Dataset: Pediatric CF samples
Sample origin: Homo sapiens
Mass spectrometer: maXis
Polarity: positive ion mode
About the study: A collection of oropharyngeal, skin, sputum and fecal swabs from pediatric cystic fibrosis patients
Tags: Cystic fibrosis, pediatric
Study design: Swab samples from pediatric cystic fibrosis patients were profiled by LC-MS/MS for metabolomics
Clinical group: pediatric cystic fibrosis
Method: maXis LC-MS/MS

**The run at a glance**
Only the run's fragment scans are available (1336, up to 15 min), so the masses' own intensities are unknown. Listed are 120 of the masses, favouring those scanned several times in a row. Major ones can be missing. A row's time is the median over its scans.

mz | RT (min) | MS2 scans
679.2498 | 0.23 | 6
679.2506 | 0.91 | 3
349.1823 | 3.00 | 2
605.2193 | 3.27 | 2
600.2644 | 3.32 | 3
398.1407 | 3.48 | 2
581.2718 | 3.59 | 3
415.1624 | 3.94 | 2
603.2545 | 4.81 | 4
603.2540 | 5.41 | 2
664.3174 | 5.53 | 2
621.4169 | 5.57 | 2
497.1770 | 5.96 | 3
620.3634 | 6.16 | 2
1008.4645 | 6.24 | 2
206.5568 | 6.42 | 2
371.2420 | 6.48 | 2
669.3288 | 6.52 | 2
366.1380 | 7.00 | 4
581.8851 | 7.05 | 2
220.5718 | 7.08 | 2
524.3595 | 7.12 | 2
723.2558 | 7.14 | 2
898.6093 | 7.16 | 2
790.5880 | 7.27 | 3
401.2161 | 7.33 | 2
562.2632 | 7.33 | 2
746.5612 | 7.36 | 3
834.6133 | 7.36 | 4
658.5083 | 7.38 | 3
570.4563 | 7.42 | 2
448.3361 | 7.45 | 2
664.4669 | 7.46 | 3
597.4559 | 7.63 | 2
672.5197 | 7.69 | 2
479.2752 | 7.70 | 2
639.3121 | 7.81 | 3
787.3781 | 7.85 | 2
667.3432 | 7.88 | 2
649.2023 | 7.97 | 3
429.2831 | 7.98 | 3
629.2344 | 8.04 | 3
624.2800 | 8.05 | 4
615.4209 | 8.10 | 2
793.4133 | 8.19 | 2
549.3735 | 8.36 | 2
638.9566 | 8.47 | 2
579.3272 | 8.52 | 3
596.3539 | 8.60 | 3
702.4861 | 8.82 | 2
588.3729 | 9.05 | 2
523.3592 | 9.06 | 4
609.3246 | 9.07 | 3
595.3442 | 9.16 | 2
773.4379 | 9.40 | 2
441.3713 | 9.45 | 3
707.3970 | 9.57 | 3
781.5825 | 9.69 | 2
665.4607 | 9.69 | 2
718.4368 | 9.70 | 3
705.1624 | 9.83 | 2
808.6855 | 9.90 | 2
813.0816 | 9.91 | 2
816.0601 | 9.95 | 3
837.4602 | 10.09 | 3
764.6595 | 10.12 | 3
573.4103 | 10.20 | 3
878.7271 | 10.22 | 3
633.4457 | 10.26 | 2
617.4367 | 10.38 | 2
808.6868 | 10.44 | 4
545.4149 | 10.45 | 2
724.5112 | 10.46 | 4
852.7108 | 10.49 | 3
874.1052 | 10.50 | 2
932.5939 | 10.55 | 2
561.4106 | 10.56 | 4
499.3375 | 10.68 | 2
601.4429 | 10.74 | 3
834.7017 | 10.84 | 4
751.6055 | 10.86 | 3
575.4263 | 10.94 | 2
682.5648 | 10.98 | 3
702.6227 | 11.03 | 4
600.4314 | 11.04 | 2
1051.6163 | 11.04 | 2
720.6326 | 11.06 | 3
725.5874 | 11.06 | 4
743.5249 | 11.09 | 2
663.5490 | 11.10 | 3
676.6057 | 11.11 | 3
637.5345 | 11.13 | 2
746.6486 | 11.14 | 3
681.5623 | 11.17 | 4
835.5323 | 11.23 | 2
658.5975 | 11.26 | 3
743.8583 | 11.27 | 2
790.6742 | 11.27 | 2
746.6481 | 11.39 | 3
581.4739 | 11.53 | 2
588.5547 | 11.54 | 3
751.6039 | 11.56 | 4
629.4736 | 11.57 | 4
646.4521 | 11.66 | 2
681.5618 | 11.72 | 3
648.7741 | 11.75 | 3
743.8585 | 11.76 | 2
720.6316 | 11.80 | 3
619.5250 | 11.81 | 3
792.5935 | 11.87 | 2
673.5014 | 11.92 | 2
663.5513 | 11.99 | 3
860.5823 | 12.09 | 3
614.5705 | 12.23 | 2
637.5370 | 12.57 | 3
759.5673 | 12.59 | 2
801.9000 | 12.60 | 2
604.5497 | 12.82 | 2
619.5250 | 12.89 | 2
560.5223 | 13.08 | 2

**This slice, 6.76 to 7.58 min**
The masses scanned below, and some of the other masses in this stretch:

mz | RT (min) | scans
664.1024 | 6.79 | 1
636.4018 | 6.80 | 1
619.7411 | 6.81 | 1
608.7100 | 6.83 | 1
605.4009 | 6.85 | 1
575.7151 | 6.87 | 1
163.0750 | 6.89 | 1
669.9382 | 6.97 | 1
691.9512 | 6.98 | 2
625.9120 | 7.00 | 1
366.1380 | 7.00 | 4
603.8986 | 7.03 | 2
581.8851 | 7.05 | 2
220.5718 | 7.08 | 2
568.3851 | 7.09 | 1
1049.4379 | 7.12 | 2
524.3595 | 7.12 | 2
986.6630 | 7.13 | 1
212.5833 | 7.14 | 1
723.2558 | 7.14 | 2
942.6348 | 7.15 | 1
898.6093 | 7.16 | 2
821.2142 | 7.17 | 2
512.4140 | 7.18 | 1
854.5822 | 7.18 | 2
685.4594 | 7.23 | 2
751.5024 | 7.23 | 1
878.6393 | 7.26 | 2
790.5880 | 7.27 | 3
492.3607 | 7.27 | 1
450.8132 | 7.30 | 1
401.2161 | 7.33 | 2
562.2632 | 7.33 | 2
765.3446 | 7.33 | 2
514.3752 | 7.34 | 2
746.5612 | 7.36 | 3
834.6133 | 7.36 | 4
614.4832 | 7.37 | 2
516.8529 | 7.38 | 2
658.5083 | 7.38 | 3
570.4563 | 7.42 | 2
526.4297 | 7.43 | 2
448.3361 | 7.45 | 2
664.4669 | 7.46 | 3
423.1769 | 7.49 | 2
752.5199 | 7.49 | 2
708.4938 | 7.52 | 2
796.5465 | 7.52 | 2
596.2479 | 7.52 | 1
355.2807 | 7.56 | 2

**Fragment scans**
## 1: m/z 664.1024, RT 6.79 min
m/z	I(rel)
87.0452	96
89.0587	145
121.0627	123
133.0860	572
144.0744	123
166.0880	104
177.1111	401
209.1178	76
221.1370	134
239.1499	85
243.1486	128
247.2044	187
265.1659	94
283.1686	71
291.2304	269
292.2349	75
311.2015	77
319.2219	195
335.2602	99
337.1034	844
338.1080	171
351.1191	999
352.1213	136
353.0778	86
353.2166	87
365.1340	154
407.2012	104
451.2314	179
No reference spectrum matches. No formula scored well. Fragments with one fitting formula: 133.0860 C6H13O3+, 89.0587 C4H9O2+. Commonly read as 133.0860 (polyethylene glycol unit), though other structures fit.

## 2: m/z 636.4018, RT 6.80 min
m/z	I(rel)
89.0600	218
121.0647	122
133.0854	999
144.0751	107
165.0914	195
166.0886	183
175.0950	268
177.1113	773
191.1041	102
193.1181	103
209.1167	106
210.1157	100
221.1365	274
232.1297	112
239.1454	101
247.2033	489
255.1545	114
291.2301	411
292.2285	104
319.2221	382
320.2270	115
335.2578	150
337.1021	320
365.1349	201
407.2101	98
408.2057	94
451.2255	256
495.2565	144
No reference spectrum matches. No formula scored well. Fragments with one fitting formula: 165.0914 C10H13O2+, 121.0647 C8H9O+, 89.0600 C4H9O2+. Commonly read as 89.0600 (polyethylene glycol unit), though other structures fit.

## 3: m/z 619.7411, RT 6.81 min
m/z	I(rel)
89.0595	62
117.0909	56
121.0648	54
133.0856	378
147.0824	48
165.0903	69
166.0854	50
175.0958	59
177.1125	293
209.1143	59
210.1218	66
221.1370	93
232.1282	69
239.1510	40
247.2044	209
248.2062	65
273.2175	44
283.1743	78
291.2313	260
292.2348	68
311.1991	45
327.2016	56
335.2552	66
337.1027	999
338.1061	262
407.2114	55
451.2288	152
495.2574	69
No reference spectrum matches. No formula scored well. Fragments with one fitting formula: 133.0856 C6H13O3+, 121.0648 C8H9O+, 117.0909 C6H13O2+, 89.0595 C4H9O2+. Commonly read as 133.0856 (polyethylene glycol unit), though other structures fit.

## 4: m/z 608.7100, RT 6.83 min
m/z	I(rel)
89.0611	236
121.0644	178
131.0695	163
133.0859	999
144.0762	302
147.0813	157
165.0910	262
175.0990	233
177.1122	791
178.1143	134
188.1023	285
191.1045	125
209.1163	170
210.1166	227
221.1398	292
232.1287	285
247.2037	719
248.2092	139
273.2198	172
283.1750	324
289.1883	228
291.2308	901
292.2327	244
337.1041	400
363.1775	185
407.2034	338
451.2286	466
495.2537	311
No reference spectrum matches. No formula scored well. Fragments with one fitting formula: 165.0910 C10H13O2+, 144.0762 C5H10N3O2+, 133.0859 C6H13O3+, 121.0644 C8H9O+. Commonly read as 133.0859 (polyethylene glycol unit), though other structures fit.

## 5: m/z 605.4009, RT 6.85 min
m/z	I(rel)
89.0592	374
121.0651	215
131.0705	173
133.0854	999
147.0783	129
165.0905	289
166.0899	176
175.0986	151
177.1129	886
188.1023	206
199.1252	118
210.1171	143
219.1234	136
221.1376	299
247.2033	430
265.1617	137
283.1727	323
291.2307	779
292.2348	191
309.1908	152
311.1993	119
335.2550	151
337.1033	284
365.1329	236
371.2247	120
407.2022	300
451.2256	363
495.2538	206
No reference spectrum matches. No formula scored well. Fragments with one fitting formula: 131.0705 C6H11O3+, 121.0651 C8H9O+, 89.0592 C4H9O2+. Commonly read as 89.0592 (polyethylene glycol unit), though other structures fit.

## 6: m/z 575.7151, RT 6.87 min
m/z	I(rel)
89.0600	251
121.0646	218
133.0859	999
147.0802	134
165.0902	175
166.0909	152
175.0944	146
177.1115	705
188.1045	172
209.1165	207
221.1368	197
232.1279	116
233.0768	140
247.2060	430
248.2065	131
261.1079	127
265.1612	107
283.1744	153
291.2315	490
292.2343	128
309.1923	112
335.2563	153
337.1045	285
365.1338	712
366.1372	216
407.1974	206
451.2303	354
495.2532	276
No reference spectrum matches. No formula scored well. Fragments with one fitting formula: 133.0859 C6H13O3+, 121.0646 C8H9O+, 89.0600 C4H9O2+. Commonly read as 133.0859 (polyethylene glycol unit), 89.0600 (polyethylene glycol unit), though other structures fit.

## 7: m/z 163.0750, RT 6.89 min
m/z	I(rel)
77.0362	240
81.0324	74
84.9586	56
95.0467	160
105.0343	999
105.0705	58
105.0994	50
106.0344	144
The ion is C10H11O2+. This scan alone may not settle the call.

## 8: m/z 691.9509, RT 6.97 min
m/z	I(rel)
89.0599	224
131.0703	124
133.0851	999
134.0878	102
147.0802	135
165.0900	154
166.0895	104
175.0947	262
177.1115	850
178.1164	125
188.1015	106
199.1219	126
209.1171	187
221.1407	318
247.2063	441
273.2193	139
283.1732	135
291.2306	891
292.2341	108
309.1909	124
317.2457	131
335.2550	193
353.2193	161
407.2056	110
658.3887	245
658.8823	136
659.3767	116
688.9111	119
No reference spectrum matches. No formula scored well. Fragments with one fitting formula: 131.0703 C6H11O3+, 89.0599 C4H9O2+. Commonly read as 89.0599 (polyethylene glycol unit), though other structures fit.

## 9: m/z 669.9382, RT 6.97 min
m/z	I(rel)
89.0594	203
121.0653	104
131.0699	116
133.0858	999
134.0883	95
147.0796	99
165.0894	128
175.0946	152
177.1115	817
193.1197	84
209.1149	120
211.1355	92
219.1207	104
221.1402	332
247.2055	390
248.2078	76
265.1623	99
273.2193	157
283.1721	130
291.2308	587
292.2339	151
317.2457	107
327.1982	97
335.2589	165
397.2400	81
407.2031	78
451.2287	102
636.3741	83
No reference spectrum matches. No formula scored well. Fragments with one fitting formula: 133.0858 C6H13O3+, 131.0699 C6H11O3+, 89.0594 C4H9O2+. Commonly read as 133.0858 (polyethylene glycol unit), 89.0594 (polyethylene glycol unit), though other structures fit.

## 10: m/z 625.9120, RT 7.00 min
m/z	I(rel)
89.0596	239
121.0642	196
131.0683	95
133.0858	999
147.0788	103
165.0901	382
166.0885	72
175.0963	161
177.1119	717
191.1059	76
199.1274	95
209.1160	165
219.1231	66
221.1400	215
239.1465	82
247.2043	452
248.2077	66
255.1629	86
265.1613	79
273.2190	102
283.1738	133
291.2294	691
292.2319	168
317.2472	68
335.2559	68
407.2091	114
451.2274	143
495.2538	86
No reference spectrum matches. No formula scored well. Fragments with one fitting formula: 133.0858 C6H13O3+, 89.0596 C4H9O2+. Commonly read as 133.0858 (polyethylene glycol unit), 89.0596 (polyethylene glycol unit), though other structures fit.

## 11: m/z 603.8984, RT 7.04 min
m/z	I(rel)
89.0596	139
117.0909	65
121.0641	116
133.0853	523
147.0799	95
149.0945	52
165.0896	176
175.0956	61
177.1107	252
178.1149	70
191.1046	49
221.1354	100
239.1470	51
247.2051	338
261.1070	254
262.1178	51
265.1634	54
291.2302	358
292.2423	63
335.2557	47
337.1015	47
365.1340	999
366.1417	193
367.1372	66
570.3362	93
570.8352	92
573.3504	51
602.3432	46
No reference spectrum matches. No formula scored well. Fragments with one fitting formula: 117.0909 C6H13O2+, 89.0596 C4H9O2+.

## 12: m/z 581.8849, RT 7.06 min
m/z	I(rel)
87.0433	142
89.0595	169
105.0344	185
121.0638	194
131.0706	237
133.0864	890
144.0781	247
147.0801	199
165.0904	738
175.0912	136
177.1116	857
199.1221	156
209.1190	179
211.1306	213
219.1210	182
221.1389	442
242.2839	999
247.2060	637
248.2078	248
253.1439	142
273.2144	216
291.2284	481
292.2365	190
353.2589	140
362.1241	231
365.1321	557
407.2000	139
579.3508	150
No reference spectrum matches. No formula scored well. Fragments with one fitting formula: 133.0864 C6H13O3+, 131.0706 C6H11O3+, 89.0595 C4H9O2+, 87.0433 C4H7O2+. Commonly read as 133.0864 (polyethylene glycol unit), 89.0595 (polyethylene glycol unit), though other structures fit.

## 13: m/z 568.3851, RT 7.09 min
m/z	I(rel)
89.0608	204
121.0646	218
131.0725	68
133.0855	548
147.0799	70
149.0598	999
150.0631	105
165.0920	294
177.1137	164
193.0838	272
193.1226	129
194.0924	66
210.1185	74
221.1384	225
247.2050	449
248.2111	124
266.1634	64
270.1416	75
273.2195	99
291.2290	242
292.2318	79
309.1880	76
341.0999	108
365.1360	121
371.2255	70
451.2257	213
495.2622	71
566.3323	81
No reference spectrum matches. No formula scored well. Fragments with one fitting formula: 133.0855 C6H13O3+, 121.0646 C8H9O+. Commonly read as 133.0855 (polyethylene glycol unit), though other structures fit.

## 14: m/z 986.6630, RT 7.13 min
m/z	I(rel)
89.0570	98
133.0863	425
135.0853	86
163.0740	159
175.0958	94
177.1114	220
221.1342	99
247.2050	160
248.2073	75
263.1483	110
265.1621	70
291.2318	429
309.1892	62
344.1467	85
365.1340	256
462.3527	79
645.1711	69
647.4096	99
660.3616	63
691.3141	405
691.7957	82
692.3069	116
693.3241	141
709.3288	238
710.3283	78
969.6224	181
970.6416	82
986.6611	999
Best ion formula, uncertain: C49H96NO18+. This scan alone may not settle the call.

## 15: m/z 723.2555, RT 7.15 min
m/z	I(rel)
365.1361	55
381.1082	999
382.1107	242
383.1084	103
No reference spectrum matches. Candidate ion formulas, none certain: C37H43N2O11S+, score 0.09.

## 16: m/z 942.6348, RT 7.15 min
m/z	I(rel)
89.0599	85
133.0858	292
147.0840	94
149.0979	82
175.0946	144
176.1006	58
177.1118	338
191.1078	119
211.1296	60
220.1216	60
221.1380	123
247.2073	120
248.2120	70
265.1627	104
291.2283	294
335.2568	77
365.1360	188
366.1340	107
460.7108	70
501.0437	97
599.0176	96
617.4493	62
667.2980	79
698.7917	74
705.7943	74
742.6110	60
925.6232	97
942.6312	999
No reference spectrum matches. No formula scored well. Fragments with one fitting formula: 133.0858 C6H13O3+, 89.0599 C4H9O2+. Commonly read as 133.0858 (polyethylene glycol unit), 89.0599 (polyethylene glycol unit), though other structures fit.

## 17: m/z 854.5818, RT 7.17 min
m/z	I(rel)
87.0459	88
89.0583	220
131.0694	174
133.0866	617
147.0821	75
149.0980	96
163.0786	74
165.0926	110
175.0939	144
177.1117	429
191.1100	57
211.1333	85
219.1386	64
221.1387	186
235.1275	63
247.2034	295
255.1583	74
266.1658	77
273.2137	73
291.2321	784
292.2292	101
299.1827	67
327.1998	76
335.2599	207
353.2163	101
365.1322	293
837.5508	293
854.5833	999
Fragments: 837.5508 C43H81O15+, 291.2321 C19H31O2+, 221.1387 C10H21O5+, 177.1117 C8H17O4+. Best ion formula, uncertain: C43H84NO15+. Estimated probability 0.79.

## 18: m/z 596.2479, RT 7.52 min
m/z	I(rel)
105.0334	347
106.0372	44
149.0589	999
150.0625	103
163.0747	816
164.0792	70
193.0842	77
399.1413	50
Fragments: 163.0747 C10H11O2+, 149.0589 C9H9O2+, 105.0334 C7H5O+. Ion C32H38NO10+, likely [M+NH4]+ of C32H34O10; structure open. Estimated probability 0.89.

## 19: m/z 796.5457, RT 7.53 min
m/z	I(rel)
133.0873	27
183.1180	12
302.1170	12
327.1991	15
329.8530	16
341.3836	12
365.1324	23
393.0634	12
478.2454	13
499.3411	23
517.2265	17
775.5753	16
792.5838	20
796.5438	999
Best ion formula, uncertain: C44H79NO9P+. This scan alone may not settle the call.

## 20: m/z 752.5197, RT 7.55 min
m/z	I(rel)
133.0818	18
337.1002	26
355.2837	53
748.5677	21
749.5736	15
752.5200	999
Best ion formula, uncertain: C42H75NO8P+. This scan alone may not settle the call.

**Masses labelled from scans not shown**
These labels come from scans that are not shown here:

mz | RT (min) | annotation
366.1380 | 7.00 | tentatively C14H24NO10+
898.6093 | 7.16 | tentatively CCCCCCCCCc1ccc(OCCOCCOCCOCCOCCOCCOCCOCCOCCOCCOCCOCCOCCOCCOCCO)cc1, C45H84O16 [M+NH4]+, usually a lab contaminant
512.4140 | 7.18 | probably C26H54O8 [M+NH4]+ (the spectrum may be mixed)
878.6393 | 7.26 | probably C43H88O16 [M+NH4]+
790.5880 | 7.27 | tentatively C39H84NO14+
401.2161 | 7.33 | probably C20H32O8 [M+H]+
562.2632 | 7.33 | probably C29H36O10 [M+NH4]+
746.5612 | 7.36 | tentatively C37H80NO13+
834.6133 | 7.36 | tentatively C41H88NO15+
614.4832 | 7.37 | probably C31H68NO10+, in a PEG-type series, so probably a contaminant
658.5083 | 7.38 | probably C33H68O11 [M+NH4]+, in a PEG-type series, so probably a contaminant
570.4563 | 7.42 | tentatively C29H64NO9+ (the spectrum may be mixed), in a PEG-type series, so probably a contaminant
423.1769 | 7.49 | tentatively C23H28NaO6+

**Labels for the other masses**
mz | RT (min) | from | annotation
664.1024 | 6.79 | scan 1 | unlabelled
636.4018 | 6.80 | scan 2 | unlabelled
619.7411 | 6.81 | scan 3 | unlabelled
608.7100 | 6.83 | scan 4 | unlabelled
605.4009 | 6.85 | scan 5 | unlabelled
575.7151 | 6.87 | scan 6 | unlabelled
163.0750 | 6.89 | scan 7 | probably C10H11O2+
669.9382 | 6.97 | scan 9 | unlabelled
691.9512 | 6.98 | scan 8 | unlabelled
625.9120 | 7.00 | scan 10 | unlabelled
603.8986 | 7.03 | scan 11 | unlabelled
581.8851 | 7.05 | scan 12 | unlabelled
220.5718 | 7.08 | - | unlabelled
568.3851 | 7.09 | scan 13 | unlabelled
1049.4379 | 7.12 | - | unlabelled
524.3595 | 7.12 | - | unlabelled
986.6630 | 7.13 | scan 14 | tentatively C49H96NO18+
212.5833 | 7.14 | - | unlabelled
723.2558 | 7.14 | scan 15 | unlabelled
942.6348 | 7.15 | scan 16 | unlabelled
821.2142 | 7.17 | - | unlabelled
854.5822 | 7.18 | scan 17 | tentatively C43H84NO15+
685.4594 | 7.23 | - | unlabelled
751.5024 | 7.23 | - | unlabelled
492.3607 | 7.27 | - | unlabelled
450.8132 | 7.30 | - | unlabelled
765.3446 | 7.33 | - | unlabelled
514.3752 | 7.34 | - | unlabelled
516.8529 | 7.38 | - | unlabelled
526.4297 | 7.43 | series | likely a PEG-type polymer or detergent, one of a series 44.026 Da apart in neutral mass
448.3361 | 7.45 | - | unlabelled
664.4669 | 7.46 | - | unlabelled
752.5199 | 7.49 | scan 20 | tentatively C42H75NO8P+
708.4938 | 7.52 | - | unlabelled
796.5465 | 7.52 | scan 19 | tentatively C44H79NO9P+
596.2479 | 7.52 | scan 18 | probably C32H34O10 [M+NH4]+
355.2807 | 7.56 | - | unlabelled